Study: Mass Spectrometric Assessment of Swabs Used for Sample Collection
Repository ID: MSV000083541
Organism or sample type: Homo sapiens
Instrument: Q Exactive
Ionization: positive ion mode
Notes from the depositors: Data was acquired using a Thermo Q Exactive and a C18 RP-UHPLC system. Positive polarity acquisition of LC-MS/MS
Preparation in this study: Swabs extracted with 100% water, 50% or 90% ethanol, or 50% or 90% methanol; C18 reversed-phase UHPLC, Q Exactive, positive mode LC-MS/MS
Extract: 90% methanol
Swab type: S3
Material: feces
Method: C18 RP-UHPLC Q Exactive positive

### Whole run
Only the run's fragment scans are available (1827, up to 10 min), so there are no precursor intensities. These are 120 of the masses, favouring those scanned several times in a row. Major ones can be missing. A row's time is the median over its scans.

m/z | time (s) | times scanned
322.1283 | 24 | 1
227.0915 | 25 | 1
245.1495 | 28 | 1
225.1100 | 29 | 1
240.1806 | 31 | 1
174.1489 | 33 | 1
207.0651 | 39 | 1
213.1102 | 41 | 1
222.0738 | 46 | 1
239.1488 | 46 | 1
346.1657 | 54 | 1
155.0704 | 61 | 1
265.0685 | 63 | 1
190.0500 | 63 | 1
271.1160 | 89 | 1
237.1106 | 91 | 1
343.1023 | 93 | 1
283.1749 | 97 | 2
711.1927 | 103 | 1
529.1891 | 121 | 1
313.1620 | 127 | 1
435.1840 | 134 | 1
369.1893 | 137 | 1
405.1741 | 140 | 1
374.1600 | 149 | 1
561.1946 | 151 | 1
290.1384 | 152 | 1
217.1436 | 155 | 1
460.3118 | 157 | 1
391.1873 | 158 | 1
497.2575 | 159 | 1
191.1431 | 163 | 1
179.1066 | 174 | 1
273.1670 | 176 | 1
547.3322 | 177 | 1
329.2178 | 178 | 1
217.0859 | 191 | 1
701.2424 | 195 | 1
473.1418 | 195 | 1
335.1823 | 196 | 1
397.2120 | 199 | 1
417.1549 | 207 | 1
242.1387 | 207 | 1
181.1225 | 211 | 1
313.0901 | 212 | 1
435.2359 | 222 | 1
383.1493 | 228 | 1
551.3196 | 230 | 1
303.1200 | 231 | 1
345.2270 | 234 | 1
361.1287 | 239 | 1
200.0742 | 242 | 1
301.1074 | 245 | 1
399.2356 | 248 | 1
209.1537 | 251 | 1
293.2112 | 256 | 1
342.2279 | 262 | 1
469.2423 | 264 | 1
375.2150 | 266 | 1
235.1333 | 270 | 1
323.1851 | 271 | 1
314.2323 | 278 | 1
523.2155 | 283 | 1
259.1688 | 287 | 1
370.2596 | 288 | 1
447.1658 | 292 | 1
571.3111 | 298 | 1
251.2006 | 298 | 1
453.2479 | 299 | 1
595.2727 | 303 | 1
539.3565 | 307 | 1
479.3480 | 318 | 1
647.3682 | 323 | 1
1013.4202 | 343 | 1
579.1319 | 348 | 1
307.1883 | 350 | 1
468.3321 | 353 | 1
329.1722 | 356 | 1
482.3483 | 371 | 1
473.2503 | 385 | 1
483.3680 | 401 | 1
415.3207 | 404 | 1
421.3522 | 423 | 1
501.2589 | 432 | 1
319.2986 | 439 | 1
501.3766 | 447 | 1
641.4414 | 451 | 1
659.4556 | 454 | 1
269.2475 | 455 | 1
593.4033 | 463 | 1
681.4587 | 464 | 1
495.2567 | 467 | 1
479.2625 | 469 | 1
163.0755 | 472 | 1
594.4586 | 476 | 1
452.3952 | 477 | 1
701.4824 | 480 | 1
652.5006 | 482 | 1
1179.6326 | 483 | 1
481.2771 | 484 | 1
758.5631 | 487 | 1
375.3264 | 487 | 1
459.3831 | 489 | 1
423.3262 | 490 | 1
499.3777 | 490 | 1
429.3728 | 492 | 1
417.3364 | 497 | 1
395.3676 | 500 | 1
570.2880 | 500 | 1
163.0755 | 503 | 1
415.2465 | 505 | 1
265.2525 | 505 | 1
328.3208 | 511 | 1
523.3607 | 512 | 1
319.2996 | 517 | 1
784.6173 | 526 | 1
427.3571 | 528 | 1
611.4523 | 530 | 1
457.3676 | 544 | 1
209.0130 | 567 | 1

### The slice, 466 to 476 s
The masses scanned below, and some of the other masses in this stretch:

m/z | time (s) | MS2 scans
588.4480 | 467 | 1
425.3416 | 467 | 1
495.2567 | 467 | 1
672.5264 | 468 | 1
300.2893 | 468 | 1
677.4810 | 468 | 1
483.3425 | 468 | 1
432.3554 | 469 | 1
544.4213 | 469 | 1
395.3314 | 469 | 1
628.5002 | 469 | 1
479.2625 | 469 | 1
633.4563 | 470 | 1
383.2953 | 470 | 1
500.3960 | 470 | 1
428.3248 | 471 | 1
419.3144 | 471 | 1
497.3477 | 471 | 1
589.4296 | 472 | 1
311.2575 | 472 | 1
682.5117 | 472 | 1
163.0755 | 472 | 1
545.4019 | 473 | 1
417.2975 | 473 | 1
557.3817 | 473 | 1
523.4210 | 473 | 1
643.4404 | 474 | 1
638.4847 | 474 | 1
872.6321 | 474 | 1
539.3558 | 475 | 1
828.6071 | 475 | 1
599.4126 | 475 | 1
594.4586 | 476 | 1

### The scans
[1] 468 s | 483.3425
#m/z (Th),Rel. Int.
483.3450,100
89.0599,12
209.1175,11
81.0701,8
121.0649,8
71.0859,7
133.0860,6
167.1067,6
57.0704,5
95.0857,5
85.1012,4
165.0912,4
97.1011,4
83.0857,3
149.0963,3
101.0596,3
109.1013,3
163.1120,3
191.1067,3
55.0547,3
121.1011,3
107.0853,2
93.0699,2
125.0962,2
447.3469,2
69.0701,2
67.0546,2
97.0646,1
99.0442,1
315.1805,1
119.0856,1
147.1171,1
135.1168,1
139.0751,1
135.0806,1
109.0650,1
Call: Ion formula probably C29H48NaO4+. This ion alone may not settle the call. Estimated probability 0.79.
Assigned peaks:
- 55.0547 = C4H7+
- 57.0704 = C4H9+
- 67.0546 = C5H7+
- 69.0701 = C5H9+
- 71.0859 = C5H11+
- 81.0701 = C6H9+
- 83.0857 = C6H11+
- 85.1012 = C6H13+
- 93.0699 = C7H9+
- 95.0857 = C7H11+
- 97.0646 = C6H9O+
- 97.1011 = C7H13+
- 99.0442 = C5H7O2+
- 101.0596 = C5H9O2+
- 107.0853 = C8H11+
- 109.0650 = C7H9O+
- 109.1013 = C8H13+
- 119.0856 = C9H11+
- 121.0649 = C8H9O+
- 135.0806 = C9H11O+
- 135.1168 = C10H15+
- 139.0751 = C8H11O2+
- 147.1171 = C11H15+
- 149.0963 = C10H13O+
- 163.1120 = C11H15O+
- 165.0912 = C10H13O2+
- 167.1067 = C10H15O2+
- 191.1067 = C12H15O2+
- 209.1175 = C12H17O3+
- 483.3450 = C29H48NaO4+ (precursor)

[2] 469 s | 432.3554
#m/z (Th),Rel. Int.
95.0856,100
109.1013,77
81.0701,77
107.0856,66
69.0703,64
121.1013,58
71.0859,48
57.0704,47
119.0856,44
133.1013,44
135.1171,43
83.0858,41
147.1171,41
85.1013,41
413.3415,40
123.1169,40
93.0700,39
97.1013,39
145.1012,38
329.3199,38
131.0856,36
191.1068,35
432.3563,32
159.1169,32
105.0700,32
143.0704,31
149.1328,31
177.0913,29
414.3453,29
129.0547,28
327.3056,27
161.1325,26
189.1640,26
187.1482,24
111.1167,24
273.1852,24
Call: Ion formula probably C28H47O3+. The selected precursor is its M+1 isotope peak. Estimated probability 0.86.

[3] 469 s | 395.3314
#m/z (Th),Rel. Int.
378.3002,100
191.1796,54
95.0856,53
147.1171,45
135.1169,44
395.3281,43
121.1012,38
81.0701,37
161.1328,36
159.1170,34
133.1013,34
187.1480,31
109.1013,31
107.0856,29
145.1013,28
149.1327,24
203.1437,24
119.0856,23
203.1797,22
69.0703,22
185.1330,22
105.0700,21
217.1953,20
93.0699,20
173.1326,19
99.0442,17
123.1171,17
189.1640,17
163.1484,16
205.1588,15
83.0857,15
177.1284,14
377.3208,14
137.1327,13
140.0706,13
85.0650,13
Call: Ion formula probably C28H43O+. This ion alone may not settle the call. Estimated probability 0.57.
Assigned peaks:
- 69.0703 = C5H9+
- 81.0701 = C6H9+
- 83.0857 = C6H11+
- 85.0650 = C5H9O+
- 93.0699 = C7H9+
- 95.0856 = C7H11+
- 105.0700 = C8H9+
- 107.0856 = C8H11+
- 109.1013 = C8H13+
- 119.0856 = C9H11+
- 123.1171 = C9H15+
- 135.1169 = C10H15+
- 137.1327 = C10H17+
- 145.1013 = C11H13+
- 147.1171 = C11H15+
- 149.1327 = C11H17+
- 159.1170 = C12H15+
- 161.1328 = C12H17+
- 163.1484 = C12H19+
- 173.1326 = C13H17+
- 177.1284 = C12H17O+
- 185.1330 = C14H17+
- 187.1480 = C14H19+
- 189.1640 = C14H21+
- 191.1796 = C14H23+
- 203.1437 = C14H19O+
- 203.1797 = C15H23+
- 205.1588 = C14H21O+
- 217.1953 = C16H25+
- 377.3208 = C28H41+
- 395.3281 = C28H43O+ (precursor)

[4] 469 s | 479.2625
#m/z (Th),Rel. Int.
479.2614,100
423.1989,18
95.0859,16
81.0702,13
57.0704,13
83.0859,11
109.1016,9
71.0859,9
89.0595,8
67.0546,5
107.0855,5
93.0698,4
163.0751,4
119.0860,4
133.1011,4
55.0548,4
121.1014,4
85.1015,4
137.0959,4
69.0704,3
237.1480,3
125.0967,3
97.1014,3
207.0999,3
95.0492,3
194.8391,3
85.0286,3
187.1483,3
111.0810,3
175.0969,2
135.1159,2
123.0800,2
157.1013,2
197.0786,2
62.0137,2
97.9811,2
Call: By mass alone: 157.1013 C12H13+, 119.0860 C9H11+, 111.0810 C7H11O+, 109.1016 C8H13+, 107.0855 C8H11+, 97.1014 C7H13+, 95.0859 C7H11+, 95.0492 C6H7O+, 93.0698 C7H9+, 89.0595 C4H9O2+, 85.1015 C6H13+, 85.0286 C4H5O2+, 83.0859 C6H11+, 81.0702 C6H9+, 71.0859 C5H11+, 69.0704 C5H9+, 67.0546 C5H7+, 57.0704 C4H9+, 55.0548 C4H7+. Ranked ion formulas (unconfirmed): C24H40NaO8+ 0.09.

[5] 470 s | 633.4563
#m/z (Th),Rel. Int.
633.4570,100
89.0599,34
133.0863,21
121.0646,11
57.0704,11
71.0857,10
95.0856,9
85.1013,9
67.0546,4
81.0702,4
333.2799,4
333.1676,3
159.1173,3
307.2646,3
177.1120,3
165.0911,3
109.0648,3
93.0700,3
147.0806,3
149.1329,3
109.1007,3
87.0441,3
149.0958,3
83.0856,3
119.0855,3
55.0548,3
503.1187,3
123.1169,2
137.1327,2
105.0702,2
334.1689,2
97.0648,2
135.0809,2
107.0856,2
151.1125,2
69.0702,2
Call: Likely formula C32H66O10 ([M+Na]+, ion C32H66NaO10+). This ion alone may not settle the call. Estimated probability 0.89.
Assigned peaks:
- 55.0548 = C4H7+
- 57.0704 = C4H9+
- 67.0546 = C5H7+
- 69.0702 = C5H9+
- 71.0857 = C5H11+
- 81.0702 = C6H9+
- 83.0856 = C6H11+
- 85.1013 = C6H13+
- 87.0441 = C4H7O2+
- 89.0599 = C4H9O2+
- 93.0700 = C7H9+
- 95.0856 = C7H11+
- 97.0648 = C6H9O+
- 105.0702 = C8H9+
- 107.0856 = C8H11+
- 109.0648 = C7H9O+
- 109.1007 = C8H13+
- 119.0855 = C9H11+
- 121.0646 = C8H9O+
- 123.1169 = C9H15+
- 135.0809 = C9H11O+
- 137.1327 = C10H17+
- 147.0806 = C10H11O+
- 149.0958 = C10H13O+
- 149.1329 = C11H17+
- 151.1125 = C10H15O+
- 159.1173 = C12H15+
- 165.0911 = C10H13O2+
- 177.1120 = C8H17O4+
- 307.2646 = C20H35O2+
- 333.2799 = C22H37O2+
- 633.4570 = C32H66NaO10+ (precursor)

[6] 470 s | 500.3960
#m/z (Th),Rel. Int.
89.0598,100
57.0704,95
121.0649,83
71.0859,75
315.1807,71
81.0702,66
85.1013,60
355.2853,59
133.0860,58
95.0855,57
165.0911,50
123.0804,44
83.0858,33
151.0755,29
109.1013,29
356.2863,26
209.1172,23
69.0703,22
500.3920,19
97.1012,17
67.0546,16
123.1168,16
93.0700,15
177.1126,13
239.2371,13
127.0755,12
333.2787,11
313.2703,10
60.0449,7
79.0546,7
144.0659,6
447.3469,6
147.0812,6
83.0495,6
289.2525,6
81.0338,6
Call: Likely formula C28H50O6 ([M+NH4]+, ion C28H54NO6+). A better scan would help confirm this. Estimated probability 0.83.
Ranked candidates for C28H50O6 [M+NH4]+:
- CCCCCCCCCCCCc1ccc(OCCOCCOCCOCCOCCO)cc1 (13%)
- CCCCCCCCCC(C)(C)c1ccc(OCCOCCOCCOCCOCCO)cc1 (in silico) (4%)
- none of these (83%)
Assigned peaks:
- 57.0704 = C4H9+
- 67.0546 = C5H7+
- 69.0703 = C5H9+
- 71.0859 = C5H11+
- 79.0546 = C6H7+
- 81.0338 = C5H5O+
- 81.0702 = C6H9+
- 83.0495 = C5H7O+
- 83.0858 = C6H11+
- 85.1013 = C6H13+
- 93.0700 = C7H9+
- 95.0855 = C7H11+
- 97.1012 = C7H13+
- 109.1013 = C8H13+
- 121.0649 = C8H9O+
- 123.0804 = C8H11O+
- 123.1168 = C9H15+
- 127.0755 = C7H11O2+
- 147.0812 = C10H11O+
- 151.0755 = C9H11O2+
- 165.0911 = C10H13O2+
- 209.1172 = C12H17O3+
- 239.2371 = C16H31O+
- 315.1807 = C16H27O6+
- 355.2853 = C21H39O4+
- 447.3469 = C28H47O4+
- 500.3920 = C28H54NO6+ (precursor)

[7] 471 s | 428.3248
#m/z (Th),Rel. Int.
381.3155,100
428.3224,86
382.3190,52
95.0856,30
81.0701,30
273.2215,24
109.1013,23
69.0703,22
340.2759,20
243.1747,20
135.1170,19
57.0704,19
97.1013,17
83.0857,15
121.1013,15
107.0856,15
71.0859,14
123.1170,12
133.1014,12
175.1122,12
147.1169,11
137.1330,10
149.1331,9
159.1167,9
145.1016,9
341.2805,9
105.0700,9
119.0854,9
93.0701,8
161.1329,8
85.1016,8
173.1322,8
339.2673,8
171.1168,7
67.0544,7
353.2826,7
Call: Precursor loses CH2O2 to 382.3190. By mass alone: 173.1322 C13H17+, 171.1168 C13H15+, 161.1329 C12H17+, 159.1167 C12H15+, 149.1331 C11H17+, 147.1169 C11H15+, 145.1016 C11H13+, 137.1330 C10H17+, 135.1170 C10H15+, 123.1170 C9H15+, 119.0854 C9H11+, 109.1013 C8H13+, 107.0856 C8H11+, 105.0700 C8H9+, 97.1013 C7H13+, 95.0856 C7H11+, 93.0701 C7H9+, 85.1016 C6H13+, 83.0857 C6H11+, 81.0701 C6H9+, 71.0859 C5H11+, 69.0703 C5H9+, 67.0544 C5H7+, 57.0704 C4H9+.

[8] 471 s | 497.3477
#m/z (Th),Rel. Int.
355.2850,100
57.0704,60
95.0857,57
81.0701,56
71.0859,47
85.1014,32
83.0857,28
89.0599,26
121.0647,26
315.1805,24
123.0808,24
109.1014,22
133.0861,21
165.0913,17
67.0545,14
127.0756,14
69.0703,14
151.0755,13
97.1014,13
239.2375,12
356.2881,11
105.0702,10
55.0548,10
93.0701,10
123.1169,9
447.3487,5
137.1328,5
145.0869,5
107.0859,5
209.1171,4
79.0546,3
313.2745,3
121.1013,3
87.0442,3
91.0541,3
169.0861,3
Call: Ion formula probably C28H49O7+. Estimated probability 0.63.
Assigned peaks:
- 55.0548 = C4H7+
- 57.0704 = C4H9+
- 67.0545 = C5H7+
- 69.0703 = C5H9+
- 71.0859 = C5H11+
- 81.0701 = C6H9+
- 83.0857 = C6H11+
- 85.1014 = C6H13+
- 93.0701 = C7H9+
- 95.0857 = C7H11+
- 97.1014 = C7H13+
- 105.0702 = C8H9+
- 107.0859 = C8H11+
- 109.1014 = C8H13+
- 121.0647 = C8H9O+
- 123.0808 = C8H11O+
- 123.1169 = C9H15+
- 127.0756 = C7H11O2+
- 137.1328 = C10H17+
- 145.0869 = C7H13O3+
- 151.0755 = C9H11O2+
- 165.0913 = C10H13O2+
- 209.1171 = C12H17O3+
- 239.2375 = C16H31O+
- 315.1805 = C16H27O6+
- 355.2850 = C21H39O4+

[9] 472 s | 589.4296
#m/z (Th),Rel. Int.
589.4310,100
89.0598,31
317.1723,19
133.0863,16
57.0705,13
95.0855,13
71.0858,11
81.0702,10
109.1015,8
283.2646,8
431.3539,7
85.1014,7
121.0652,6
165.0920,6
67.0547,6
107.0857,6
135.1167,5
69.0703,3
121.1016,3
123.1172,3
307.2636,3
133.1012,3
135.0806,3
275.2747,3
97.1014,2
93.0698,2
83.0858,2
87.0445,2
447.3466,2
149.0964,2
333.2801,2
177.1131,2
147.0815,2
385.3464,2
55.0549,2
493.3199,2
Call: By mass alone: 149.0964 C10H13O+, 135.1167 C10H15+, 135.0806 C9H11O+, 123.1172 C9H15+, 121.0652 C8H9O+, 109.1015 C8H13+, 107.0857 C8H11+, 97.1014 C7H13+, 95.0855 C7H11+, 93.0698 C7H9+, 89.0598 C4H9O2+, 87.0445 C4H7O2+, 85.1014 C6H13+, 83.0858 C6H11+, 81.0702 C6H9+, 71.0858 C5H11+, 69.0703 C5H9+, 67.0547 C5H7+, 57.0705 C4H9+, 55.0549 C4H7+.

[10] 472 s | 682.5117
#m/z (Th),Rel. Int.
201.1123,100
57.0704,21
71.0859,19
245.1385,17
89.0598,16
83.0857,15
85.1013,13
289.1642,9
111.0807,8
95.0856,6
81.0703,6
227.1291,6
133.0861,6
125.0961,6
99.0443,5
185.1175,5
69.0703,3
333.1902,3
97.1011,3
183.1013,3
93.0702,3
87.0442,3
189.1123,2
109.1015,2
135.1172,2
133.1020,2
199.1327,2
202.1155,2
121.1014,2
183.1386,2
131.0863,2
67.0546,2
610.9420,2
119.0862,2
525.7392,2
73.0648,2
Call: Ion formula probably C35H72NO11+. Estimated probability 0.58.
Assigned peaks:
- 57.0704 = C4H9+
- 71.0859 = C5H11+
- 81.0703 = C6H9+
- 83.0857 = C6H11+
- 85.1013 = C6H13+
- 89.0598 = C4H9O2+
- 95.0856 = C7H11+
- 99.0443 = C5H7O2+
- 111.0807 = C7H11O+
- 185.1175 = C10H17O3+
- 201.1123 = C10H17O4+
- 227.1291 = C12H19O4+
- 245.1385 = C12H21O5+
- 289.1642 = C14H25O6+

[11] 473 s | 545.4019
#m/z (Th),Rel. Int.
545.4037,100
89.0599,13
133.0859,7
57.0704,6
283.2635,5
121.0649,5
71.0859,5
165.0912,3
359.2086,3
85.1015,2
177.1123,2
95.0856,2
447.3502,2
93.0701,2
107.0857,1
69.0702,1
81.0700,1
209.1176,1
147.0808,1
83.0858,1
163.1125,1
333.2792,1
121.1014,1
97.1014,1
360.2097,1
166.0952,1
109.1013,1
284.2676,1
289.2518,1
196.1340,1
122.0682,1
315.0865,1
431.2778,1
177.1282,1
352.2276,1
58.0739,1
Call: [M+Na]+ of C28H58O8; a weak lead is CCCCCCCCCCCCCCOCCOCCOCCOCCOCCOCCOCCO or something close to it. Estimated probability 0.50. Likely class: Organooxygen compounds. This ion alone may not settle the call.
Assigned peaks:
- 57.0704 = C4H9+
- 69.0702 = C5H9+
- 71.0859 = C5H11+
- 81.0700 = C6H9+
- 83.0858 = C6H11+
- 85.1015 = C6H13+
- 93.0701 = C7H9+
- 95.0856 = C7H11+
- 97.1014 = C7H13+
- 107.0857 = C8H11+
- 109.1013 = C8H13+
- 121.0649 = C8H9O+
- 147.0808 = C10H11O+
- 163.1125 = C11H15O+
- 165.0912 = C10H13O2+
- 177.1282 = C12H17O+
- 209.1176 = C12H17O3+
- 283.2635 = C18H35O2+
- 545.4037 = C28H58NaO8+ (precursor)

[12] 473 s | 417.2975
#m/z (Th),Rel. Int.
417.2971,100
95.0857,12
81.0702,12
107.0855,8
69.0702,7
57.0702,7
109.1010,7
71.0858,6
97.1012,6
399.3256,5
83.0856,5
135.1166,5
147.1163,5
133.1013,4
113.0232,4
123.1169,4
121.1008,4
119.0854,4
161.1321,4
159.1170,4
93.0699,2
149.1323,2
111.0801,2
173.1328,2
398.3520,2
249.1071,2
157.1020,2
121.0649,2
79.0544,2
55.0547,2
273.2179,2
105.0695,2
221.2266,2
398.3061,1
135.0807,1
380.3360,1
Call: Likely formula C24H42O4 ([M+Na]+, ion C24H42NaO4+). Estimated probability 0.75.
Assigned peaks:
- 55.0547 = C4H7+
- 57.0702 = C4H9+
- 69.0702 = C5H9+
- 71.0858 = C5H11+
- 79.0544 = C6H7+
- 81.0702 = C6H9+
- 83.0856 = C6H11+
- 93.0699 = C7H9+
- 95.0857 = C7H11+
- 97.1012 = C7H13+
- 105.0695 = C8H9+
- 107.0855 = C8H11+
- 109.1010 = C8H13+
- 111.0801 = C7H11O+
- 113.0232 = C5H5O3+
- 119.0854 = C9H11+
- 121.0649 = C8H9O+
- 123.1169 = C9H15+
- 135.0807 = C9H11O+
- 135.1166 = C10H15+
- 147.1163 = C11H15+
- 149.1323 = C11H17+
- 157.1020 = C12H13+
- 159.1170 = C12H15+
- 161.1321 = C12H17+
- 173.1328 = C13H17+
- 221.2266 = C16H29+
- 417.2971 = C24H42NaO4+ (precursor)

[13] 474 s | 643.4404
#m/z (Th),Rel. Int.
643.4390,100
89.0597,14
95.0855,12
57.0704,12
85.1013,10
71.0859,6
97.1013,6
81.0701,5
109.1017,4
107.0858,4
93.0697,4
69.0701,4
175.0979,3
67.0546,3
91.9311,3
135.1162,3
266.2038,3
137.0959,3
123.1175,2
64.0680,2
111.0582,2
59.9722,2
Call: Ranked ion formulas (unconfirmed): C35H63O10+ 0.57. The first would be C35H62O10 as [M+H]+. If C35H63O10+: fragments: 137.0959 C9H13O+, 135.1162 C10H15+, 123.1175 C9H15+, 109.1017 C8H13+, 107.0858 C8H11+, 97.1013 C7H13+, 95.0855 C7H11+, 93.0697 C7H9+, 85.1013 C6H13+, 81.0701 C6H9+, 71.0859 C5H11+, 69.0701 C5H9+, 67.0546 C5H7+, 57.0704 C4H9+.

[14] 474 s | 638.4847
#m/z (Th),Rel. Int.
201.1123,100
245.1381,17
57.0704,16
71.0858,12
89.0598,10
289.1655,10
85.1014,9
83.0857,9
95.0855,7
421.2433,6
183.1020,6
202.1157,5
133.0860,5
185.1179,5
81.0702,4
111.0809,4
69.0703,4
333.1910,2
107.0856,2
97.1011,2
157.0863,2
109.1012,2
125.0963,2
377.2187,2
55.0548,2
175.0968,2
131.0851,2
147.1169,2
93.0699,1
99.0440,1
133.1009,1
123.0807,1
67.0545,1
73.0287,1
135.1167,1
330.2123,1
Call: Ion formula probably C33H68NO10+. Estimated probability 0.54.
Assigned peaks:
- 57.0704 = C4H9+
- 71.0858 = C5H11+
- 81.0702 = C6H9+
- 83.0857 = C6H11+
- 85.1014 = C6H13+
- 89.0598 = C4H9O2+
- 95.0855 = C7H11+
- 111.0809 = C7H11O+
- 183.1020 = C10H15O3+
- 185.1179 = C10H17O3+
- 201.1123 = C10H17O4+
- 245.1381 = C12H21O5+
- 289.1655 = C14H25O6+

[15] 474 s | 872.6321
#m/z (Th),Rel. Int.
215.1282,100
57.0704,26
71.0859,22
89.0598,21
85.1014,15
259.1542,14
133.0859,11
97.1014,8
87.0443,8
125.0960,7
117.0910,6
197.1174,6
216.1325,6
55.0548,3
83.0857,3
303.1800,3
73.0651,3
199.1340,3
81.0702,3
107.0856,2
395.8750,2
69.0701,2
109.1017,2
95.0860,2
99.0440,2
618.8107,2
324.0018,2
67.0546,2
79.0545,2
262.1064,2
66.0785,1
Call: By mass alone: 117.0910 C6H13O2+, 97.1014 C7H13+, 89.0598 C4H9O2+, 87.0443 C4H7O2+, 85.1014 C6H13+, 71.0859 C5H11+, 57.0704 C4H9+.

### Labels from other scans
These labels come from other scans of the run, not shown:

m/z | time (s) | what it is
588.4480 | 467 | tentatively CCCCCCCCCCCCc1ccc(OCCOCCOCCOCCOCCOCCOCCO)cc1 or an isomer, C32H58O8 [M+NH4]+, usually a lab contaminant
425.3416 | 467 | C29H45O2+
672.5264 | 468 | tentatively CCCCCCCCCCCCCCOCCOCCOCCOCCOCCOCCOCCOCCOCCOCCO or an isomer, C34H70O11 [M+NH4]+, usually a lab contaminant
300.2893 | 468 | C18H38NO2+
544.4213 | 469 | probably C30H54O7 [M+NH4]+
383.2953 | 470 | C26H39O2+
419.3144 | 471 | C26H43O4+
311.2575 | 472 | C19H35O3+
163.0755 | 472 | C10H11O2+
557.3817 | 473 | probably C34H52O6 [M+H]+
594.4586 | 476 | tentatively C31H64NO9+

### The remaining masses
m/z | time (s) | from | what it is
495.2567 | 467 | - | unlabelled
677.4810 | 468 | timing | probably [M+Na]+ of the molecule that gives 672.5264 (C34H70O11), usually a lab contaminant
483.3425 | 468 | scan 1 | tentatively C29H48NaO4+
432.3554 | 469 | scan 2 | perhaps an isotope peak of C28H47O3+
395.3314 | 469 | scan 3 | tentatively C28H43O+
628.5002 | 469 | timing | probably [M+NH4]+ of the molecule that gives 633.4563 (C32H66O10)
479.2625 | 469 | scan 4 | unlabelled
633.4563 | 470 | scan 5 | probably C32H66O10 [M+Na]+
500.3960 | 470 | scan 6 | probably C28H50O6 [M+NH4]+
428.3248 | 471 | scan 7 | unlabelled
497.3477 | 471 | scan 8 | tentatively C28H49O7+
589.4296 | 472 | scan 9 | unlabelled
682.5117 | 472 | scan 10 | tentatively C35H72NO11+
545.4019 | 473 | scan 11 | tentatively CCCCCCCCCCCCCCOCCOCCOCCOCCOCCOCCOCCO or an isomer, C28H58O8 [M+Na]+, usually a lab contaminant
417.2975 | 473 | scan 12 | probably C24H42O4 [M+Na]+
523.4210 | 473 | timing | probably [M+H]+ of the molecule that gives 545.4019 (tentatively CCCCCCCCCCCCCCOCCOCCOCCOCCOCCOCCOCCO or an isomer), usually a lab contaminant
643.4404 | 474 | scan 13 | unlabelled
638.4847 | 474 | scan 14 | tentatively C33H68NO10+
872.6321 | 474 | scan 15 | unlabelled
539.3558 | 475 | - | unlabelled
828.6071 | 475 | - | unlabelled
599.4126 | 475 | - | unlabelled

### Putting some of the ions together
- At 468 s, 2 masses probably come from one molecule, tentatively CCCCCCCCCCCCCCOCCOCCOCCOCCOCCOCCOCCOCCOCCOCCO or an isomer (C34H70O11), usually a lab contaminant: 672.5264 [M+NH4]+ and 677.4810 [M+Na]+.
- At 470 s, 2 masses probably come from one molecule, C32H66O10: 633.4563 [M+Na]+ and 628.5002 [M+NH4]+.
- At 473 s, 2 masses probably come from one molecule, tentatively CCCCCCCCCCCCCCOCCOCCOCCOCCOCCOCCOCCO or an isomer (C28H58O8), usually a lab contaminant: 545.4019 [M+Na]+ and 523.4210 [M+H]+.